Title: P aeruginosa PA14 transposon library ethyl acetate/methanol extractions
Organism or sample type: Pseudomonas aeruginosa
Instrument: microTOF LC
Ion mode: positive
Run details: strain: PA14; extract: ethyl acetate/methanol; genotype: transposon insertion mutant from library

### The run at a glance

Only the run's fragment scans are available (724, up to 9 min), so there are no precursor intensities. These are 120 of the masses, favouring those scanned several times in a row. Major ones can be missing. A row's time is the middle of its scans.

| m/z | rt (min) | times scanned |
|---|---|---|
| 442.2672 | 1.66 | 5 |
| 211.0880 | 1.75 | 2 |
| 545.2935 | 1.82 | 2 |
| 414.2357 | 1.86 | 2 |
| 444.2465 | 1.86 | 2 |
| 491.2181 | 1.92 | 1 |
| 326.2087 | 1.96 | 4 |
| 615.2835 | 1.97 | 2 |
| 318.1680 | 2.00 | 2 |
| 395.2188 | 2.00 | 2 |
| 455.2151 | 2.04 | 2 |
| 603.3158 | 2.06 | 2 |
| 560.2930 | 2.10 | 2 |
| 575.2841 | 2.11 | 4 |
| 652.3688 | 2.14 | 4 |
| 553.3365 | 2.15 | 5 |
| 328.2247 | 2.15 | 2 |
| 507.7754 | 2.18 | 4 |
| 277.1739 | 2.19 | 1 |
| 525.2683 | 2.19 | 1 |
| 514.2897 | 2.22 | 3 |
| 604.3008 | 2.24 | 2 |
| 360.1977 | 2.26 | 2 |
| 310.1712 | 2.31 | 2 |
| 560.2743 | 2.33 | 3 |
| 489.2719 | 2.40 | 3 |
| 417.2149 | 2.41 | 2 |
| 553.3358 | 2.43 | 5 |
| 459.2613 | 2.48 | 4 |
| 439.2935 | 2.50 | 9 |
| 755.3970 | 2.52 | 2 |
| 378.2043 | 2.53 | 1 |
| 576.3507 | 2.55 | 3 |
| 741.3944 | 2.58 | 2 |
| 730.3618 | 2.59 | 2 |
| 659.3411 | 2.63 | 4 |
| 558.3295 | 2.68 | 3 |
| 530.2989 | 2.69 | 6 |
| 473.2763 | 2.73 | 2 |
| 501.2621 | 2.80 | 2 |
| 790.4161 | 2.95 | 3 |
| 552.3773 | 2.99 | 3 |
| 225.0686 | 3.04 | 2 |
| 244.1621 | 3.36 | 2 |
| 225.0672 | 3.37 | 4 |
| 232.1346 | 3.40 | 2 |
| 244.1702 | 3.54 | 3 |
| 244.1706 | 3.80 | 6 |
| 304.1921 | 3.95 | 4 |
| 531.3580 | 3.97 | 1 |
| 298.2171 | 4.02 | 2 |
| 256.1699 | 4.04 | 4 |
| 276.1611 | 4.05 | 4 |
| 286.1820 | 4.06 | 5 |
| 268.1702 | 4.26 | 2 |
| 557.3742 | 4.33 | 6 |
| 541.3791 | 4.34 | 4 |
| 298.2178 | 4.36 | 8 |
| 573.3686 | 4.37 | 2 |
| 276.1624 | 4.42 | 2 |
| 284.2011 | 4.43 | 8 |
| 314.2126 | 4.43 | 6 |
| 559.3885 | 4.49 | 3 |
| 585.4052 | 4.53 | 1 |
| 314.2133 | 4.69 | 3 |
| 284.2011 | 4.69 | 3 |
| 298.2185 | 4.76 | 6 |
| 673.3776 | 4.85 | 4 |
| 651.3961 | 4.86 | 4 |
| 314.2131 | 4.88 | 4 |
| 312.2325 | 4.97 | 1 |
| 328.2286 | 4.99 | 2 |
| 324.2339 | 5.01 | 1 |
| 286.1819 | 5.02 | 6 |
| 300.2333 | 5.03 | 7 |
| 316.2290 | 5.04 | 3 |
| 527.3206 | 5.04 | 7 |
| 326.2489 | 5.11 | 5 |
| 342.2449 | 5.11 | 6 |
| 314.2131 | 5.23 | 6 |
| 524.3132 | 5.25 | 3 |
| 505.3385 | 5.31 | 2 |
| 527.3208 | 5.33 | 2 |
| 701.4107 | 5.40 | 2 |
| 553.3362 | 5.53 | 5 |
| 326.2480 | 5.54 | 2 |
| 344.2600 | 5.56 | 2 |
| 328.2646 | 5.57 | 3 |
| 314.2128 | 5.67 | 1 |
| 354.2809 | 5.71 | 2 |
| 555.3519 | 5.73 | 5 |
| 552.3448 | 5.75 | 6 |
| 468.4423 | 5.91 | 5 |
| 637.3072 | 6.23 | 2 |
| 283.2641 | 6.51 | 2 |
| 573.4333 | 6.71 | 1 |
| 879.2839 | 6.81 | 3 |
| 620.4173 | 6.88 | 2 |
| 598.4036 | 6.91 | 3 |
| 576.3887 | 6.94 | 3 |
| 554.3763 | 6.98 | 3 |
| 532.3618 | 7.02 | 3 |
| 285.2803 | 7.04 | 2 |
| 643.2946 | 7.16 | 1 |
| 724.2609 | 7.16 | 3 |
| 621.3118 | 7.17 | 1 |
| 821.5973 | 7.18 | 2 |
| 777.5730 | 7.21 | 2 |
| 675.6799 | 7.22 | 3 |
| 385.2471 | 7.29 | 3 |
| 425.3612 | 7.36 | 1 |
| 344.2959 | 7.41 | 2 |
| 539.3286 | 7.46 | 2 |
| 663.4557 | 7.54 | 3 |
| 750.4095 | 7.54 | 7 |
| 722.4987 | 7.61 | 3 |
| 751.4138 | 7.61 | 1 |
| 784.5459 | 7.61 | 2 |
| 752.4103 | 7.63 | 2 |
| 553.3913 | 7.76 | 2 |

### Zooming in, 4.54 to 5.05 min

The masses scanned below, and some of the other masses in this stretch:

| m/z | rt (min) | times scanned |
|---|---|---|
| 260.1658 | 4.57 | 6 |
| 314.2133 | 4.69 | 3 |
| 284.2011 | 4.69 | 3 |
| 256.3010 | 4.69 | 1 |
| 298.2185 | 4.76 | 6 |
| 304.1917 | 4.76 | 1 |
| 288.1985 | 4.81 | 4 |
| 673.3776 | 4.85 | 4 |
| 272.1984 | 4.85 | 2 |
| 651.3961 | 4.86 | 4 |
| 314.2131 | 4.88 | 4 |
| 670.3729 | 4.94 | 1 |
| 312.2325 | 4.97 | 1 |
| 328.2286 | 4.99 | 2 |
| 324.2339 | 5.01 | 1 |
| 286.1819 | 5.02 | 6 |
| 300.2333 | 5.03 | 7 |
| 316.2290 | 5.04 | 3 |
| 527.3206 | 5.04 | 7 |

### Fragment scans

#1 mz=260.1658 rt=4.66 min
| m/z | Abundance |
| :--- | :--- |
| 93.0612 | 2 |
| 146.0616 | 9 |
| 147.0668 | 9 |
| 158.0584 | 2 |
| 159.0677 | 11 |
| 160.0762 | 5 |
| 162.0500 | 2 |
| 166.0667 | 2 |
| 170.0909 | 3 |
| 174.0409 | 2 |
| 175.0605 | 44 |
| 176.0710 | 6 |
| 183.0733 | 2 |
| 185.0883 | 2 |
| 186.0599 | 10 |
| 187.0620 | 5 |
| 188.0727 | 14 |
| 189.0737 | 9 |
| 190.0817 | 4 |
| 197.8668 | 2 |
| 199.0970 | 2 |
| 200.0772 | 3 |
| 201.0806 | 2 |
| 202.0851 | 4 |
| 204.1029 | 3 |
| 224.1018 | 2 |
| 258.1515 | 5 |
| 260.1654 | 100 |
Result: Likely formula C16H21NO2 ([M+H]+, ion C16H22NO2+).

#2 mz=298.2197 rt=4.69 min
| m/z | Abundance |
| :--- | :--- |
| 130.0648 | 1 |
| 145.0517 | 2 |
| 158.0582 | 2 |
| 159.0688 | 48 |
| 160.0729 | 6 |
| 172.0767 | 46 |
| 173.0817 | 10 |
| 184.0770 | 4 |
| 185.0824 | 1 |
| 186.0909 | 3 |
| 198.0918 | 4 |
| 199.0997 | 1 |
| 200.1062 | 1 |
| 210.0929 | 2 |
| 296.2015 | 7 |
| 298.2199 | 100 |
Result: Tentatively CCCCCCCCC=CCc1cc(=O)c2ccccc2[nH]1 or a related isomer (C20H27NO, [M+H]+). Confidence 0.52. Class: Quinolines and derivatives.
Peak formulas, by exact mass: m/z 158.0582 C10H8NO+ (C10H20 lost); m/z 172.0767 C11H10NO+ (C9H18 lost); m/z 184.0770 C12H10NO+ (C8H18 lost); m/z 186.0909 C12H12NO+ (C8H16 lost); m/z 198.0918 C13H12NO+ (C7H16 lost); m/z 298.2199 precursor

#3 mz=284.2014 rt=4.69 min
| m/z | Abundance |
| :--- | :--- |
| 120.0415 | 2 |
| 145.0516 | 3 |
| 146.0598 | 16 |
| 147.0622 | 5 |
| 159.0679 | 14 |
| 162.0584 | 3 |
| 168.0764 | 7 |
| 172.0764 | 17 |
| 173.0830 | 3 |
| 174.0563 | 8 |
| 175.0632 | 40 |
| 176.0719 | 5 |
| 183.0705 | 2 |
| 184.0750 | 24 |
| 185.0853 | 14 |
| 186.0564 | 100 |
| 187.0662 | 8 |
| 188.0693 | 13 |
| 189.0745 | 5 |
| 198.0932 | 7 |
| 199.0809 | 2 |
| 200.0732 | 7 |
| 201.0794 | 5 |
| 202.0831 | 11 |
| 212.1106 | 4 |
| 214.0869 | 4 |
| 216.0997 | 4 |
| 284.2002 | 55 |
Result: Probably not a sample metabolite as such: calcium adduct ion, CaC13H30N3O+. Confidence 0.91.

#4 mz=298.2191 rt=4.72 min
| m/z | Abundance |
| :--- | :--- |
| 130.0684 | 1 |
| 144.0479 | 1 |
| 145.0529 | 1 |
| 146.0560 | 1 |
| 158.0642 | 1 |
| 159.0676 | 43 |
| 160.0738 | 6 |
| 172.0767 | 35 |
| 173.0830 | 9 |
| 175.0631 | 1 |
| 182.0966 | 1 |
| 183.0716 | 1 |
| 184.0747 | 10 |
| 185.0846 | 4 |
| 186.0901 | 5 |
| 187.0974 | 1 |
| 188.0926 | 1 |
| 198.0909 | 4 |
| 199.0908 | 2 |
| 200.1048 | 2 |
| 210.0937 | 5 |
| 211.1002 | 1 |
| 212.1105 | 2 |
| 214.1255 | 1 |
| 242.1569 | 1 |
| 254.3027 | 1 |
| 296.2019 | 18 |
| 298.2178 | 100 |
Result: Tentatively CCCCCCCCC=CCc1cc(=O)c2ccccc2[nH]1 or a related isomer (C20H27NO, [M+H]+). Confidence 0.51. Class: Quinolines and derivatives.
Peak formulas, by exact mass: m/z 172.0767 C11H10NO+ (C9H18 lost); m/z 184.0747 C12H10NO+ (C8H18 lost); m/z 186.0901 C12H12NO+ (C8H16 lost); m/z 198.0909 C13H12NO+ (C7H16 lost); m/z 200.1048 C13H14NO+ (C7H14 lost); m/z 298.2178 precursor

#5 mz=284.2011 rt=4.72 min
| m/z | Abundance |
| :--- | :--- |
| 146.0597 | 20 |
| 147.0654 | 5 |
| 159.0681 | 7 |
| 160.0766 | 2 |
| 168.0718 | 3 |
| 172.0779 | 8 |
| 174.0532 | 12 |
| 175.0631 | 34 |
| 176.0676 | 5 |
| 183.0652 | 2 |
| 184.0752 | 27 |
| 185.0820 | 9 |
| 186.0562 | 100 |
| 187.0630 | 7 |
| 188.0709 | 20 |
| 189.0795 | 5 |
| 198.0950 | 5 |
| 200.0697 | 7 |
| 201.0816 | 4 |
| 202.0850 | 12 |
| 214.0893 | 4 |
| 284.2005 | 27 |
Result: Probably not a sample metabolite as such: calcium adduct ion, CaC13H30N3O+. Confidence 0.91.

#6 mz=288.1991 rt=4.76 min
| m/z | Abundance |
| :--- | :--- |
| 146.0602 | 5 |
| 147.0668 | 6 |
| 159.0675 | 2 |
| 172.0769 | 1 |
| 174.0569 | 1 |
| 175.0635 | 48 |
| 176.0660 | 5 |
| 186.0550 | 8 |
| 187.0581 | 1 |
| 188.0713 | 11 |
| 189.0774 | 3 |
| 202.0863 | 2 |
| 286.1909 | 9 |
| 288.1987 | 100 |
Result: Probably not a sample metabolite as such: magnesium adduct ion, MgC14H29N2ONa+. Confidence 0.58.

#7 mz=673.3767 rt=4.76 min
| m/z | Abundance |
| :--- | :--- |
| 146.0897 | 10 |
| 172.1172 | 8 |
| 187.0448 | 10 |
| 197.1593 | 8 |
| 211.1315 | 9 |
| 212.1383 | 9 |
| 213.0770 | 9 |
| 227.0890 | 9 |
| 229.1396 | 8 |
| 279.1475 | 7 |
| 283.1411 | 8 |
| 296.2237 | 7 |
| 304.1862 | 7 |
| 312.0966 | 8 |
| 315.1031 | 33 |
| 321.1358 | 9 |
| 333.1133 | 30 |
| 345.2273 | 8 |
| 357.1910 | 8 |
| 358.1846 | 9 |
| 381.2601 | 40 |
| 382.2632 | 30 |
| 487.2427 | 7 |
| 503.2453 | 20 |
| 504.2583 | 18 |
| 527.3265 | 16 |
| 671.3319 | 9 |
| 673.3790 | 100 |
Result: Tentative composition C32H58NaO13+. Confidence 0.82.
Peak formulas, by exact mass: m/z 187.0448 C4H11O8+; m/z 213.0770 C10H13O5+; m/z 229.1396 C10H22NaO4+; m/z 283.1411 C11H23O8+; m/z 321.1358 C17H21O6+; m/z 487.2427 C20H39O13+ (C12H19Na lost); m/z 527.3265 C28H47O9+; m/z 673.3790 precursor
Candidates for C32H58O13 [M+Na]+, with the chance of each: Rha-Rha-C10-C10, CCCCCCCC(CC(=O)O)OC(=O)CC(CCCCCCC)OC1OC(C)C(O)C(O)C1OC1OC(C)C(O)C(O)C1O, p=0.38; CCCCCCCC(CC(=O)O)OC(=O)CC(CCCCCCC)OC1OC(C)C(O)C(OC2OC(C)C(O)C(O)C2O)C1O, p=0.09; CCCCCC(C)C(CC(=O)O)OC(=O)CC(OC1OC(C)C(O)C(O)C1OC1OC(C)C(O)C(O)C1O)C(C)CCCCC, p=0.06; something else, p=0.47

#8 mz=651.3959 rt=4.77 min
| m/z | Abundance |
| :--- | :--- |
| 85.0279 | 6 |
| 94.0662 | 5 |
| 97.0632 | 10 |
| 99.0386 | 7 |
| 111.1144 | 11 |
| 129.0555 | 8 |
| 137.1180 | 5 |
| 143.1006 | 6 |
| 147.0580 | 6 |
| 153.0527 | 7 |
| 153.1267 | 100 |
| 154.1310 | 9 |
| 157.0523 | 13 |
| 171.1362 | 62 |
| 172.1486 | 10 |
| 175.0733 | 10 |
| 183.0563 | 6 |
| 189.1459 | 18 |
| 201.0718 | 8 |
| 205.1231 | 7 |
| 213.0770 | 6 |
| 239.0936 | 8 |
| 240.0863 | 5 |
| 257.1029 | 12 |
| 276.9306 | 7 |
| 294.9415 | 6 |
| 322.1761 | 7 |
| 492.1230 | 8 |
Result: Likely formula C32H58O13 ([M+H]+, ion C32H59O13+). Confidence 0.79. Class: Fatty Acyls.
Peak formulas, by exact mass: m/z 85.0279 C4H5O2+; m/z 97.0632 C6H9O+; m/z 129.0555 C6H9O3+; m/z 153.0527 C8H9O3+; m/z 153.1267 C10H17O+; m/z 171.1362 C10H19O2+; m/z 175.0733 C11H11O2+; m/z 201.0718 C16H9+; m/z 205.1231 C13H17O2+; m/z 213.0770 C10H13O5+; m/z 239.0936 C12H15O5+; m/z 257.1029 C12H17O6+

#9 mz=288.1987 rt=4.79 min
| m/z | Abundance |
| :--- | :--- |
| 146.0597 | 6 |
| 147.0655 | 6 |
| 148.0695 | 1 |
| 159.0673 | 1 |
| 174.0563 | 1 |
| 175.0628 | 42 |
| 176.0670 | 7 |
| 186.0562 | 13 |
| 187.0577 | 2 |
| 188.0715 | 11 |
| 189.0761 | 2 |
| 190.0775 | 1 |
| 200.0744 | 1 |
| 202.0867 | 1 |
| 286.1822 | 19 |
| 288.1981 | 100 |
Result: Probably not a sample metabolite as such: calcium adduct ion, CaC17H30N+. Confidence 0.56.

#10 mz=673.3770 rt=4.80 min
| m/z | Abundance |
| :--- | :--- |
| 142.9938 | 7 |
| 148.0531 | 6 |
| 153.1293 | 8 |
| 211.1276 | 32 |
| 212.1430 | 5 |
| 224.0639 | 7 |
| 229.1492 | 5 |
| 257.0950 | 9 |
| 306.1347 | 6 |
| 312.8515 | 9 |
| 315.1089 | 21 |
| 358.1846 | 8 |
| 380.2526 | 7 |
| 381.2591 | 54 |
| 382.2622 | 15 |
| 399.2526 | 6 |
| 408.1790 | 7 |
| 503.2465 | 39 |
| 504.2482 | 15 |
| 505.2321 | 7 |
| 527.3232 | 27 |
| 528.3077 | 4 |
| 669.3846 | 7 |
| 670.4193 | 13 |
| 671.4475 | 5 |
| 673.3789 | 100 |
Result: Elutes with scan 8, and together they fit one molecule, C32H58O13, as [M+H]+ there and [M+Na]+ here. That would make the ion C32H58NaO13+.
Peak formulas, by exact mass: m/z 142.9938 C3H4NaO5+; m/z 315.1089 C14H19O8+; m/z 505.2321 C23H37O12+; m/z 673.3789 precursor
Candidates for C32H58O13 [M+Na]+, with the chance of each: Rha-Rha-C10-C10, CCCCCCCC(CC(=O)O)OC(=O)CC(CCCCCCC)OC1OC(C)C(O)C(O)C1OC1OC(C)C(O)C(O)C1O, p=0.38; CCCCCCCC(CC(=O)O)OC(=O)CC(CCCCCCC)OC1OC(C)C(O)C(OC2OC(C)C(O)C(O)C2O)C1O, p=0.14; CCCCCC(C)C(CC(=O)O)OC(=O)CC(OC1OC(C)C(O)C(O)C1OC1OC(C)C(O)C(O)C1O)C(C)CCCCC, p=0.06; something else, p=0.42

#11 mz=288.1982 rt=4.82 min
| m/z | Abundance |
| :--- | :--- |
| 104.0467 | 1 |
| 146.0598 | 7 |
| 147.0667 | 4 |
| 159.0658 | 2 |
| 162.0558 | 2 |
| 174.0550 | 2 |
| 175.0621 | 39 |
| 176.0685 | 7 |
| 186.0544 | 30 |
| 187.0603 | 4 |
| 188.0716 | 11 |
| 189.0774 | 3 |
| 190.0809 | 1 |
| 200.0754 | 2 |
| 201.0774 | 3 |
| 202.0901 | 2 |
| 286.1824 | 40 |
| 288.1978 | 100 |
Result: Probably not a sample metabolite as such: calcium adduct ion, CaC17H30N+. Confidence 0.56.

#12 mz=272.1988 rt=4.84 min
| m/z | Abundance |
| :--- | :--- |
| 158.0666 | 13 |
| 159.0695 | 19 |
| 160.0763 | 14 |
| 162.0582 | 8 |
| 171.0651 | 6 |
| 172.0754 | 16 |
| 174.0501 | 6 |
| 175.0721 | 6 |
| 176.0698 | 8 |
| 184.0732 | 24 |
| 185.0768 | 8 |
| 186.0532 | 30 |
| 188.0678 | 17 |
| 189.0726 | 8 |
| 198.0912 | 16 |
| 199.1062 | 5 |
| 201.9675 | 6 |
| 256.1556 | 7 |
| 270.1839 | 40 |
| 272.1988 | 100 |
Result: Probably not a sample metabolite as such: magnesium adduct ion, MgC13H27N3Na+. A better scan would help confirm this. Confidence 0.71.

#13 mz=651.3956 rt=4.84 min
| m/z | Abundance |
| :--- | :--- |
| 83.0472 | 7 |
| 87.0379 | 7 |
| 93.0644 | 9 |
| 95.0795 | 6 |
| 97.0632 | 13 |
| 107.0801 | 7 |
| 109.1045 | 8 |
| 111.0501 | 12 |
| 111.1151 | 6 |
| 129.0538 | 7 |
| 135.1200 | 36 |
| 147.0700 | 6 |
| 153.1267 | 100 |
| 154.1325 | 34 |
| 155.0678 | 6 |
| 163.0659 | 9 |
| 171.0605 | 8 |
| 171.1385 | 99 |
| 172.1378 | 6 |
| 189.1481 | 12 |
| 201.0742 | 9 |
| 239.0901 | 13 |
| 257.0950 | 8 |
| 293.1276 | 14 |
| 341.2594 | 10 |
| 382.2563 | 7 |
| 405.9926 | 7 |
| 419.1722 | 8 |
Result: Tentatively Rha-Rha-C10-C10, CCCCCCCC(CC(=O)O)OC(=O)CC(CCCCCCC)OC1OC(C)C(O)C(O)C1OC1OC(C)C(O)C(O)C1O or a related isomer (C32H58O13, [M+H]+). Confidence 0.58. Class: Fatty Acyls.
Peak formulas, by exact mass: m/z 97.0632 C6H9O+; m/z 111.1151 C8H15+; m/z 129.0538 C6H9O3+; m/z 153.1267 C10H17O+; m/z 171.1385 C10H19O2+; m/z 189.1481 C10H21O3+; m/z 201.0742 C9H13O5+; m/z 239.0901 C12H15O5+; m/z 257.0950 C19H13O+; m/z 419.1722 C15H31O13+

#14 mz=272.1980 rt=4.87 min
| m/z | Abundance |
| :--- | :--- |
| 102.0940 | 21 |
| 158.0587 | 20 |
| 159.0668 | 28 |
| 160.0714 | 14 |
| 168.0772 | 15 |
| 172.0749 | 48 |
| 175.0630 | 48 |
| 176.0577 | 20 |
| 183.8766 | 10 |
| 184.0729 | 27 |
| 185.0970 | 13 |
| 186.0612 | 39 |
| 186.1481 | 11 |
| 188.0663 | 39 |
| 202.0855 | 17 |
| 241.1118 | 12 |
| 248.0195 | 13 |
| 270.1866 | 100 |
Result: Probably not a sample metabolite as such: magnesium adduct ion, MgC13H27N3Na+. A better scan would help confirm this. Confidence 0.68.

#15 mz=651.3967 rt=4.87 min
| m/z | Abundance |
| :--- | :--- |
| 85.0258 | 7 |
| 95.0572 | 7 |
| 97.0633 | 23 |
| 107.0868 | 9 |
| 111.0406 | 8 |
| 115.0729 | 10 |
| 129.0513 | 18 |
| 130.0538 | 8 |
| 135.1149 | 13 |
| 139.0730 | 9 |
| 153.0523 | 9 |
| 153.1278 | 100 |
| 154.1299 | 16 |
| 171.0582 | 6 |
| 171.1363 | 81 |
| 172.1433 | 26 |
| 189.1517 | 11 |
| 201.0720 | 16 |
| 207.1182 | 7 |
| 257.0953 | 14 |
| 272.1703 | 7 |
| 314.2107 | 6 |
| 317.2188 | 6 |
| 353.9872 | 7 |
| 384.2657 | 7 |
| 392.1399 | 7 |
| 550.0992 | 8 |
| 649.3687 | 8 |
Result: Likely formula C32H58O13 ([M+H]+, ion C32H59O13+). Confidence 0.83. Class: Fatty Acyls.
Peak formulas, by exact mass: m/z 97.0633 C6H9O+; m/z 107.0868 C8H11+; m/z 135.1149 C10H15+; m/z 153.1278 C10H17O+; m/z 171.1363 C10H19O2+; m/z 201.0720 C16H9+; m/z 207.1182 C16H15+; m/z 257.0953 C19H13O+

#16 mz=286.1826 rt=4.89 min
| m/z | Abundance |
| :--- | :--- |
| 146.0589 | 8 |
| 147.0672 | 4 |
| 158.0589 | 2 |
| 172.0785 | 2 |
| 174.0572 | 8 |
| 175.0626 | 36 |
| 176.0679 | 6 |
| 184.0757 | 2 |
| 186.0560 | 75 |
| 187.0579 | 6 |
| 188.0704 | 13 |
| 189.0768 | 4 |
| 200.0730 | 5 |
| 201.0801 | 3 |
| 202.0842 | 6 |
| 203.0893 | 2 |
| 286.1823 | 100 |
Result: Probably not a sample metabolite as such: calcium adduct ion, CaC17H28N+. Confidence 0.81.

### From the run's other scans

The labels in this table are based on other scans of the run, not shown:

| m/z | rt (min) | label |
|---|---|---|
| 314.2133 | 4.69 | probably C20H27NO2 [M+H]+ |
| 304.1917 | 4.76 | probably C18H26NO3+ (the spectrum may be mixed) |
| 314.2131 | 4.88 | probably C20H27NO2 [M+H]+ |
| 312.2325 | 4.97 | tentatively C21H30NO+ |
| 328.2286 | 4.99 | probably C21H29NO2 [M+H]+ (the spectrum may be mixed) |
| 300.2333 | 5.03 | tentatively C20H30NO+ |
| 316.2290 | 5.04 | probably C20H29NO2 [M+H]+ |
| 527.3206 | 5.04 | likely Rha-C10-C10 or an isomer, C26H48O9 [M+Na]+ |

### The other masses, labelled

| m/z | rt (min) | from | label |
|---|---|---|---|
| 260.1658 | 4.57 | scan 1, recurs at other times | probably C16H21NO2 [M+H]+ (perhaps background, or a peak's tail) |
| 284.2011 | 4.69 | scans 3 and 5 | probably a calcium adduct ion |
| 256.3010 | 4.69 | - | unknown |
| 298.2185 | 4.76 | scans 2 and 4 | tentatively CCCCCCCCC=CCc1cc(=O)c2ccccc2[nH]1 or an isomer, C20H27NO [M+H]+ |
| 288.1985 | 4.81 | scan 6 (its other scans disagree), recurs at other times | probably a magnesium adduct ion (perhaps background, or a peak's tail) |
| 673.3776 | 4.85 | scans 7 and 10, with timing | probably [M+Na]+ of the molecule that gives 651.3961 (tentatively Rha-Rha-C10-C10 or an isomer) |
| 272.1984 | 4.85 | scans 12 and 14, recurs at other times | probably a magnesium adduct ion (perhaps background, or a peak's tail) |
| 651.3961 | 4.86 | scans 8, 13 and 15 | tentatively Rha-Rha-C10-C10 or an isomer, C32H58O13 [M+H]+ |
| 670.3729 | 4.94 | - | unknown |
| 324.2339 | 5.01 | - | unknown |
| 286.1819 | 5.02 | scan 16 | probably a calcium adduct ion |

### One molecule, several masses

- At 4.86 min, 2 masses probably come from one molecule, tentatively Rha-Rha-C10-C10 or an isomer (C32H58O13): 651.3961 [M+H]+ and 673.3776 [M+Na]+.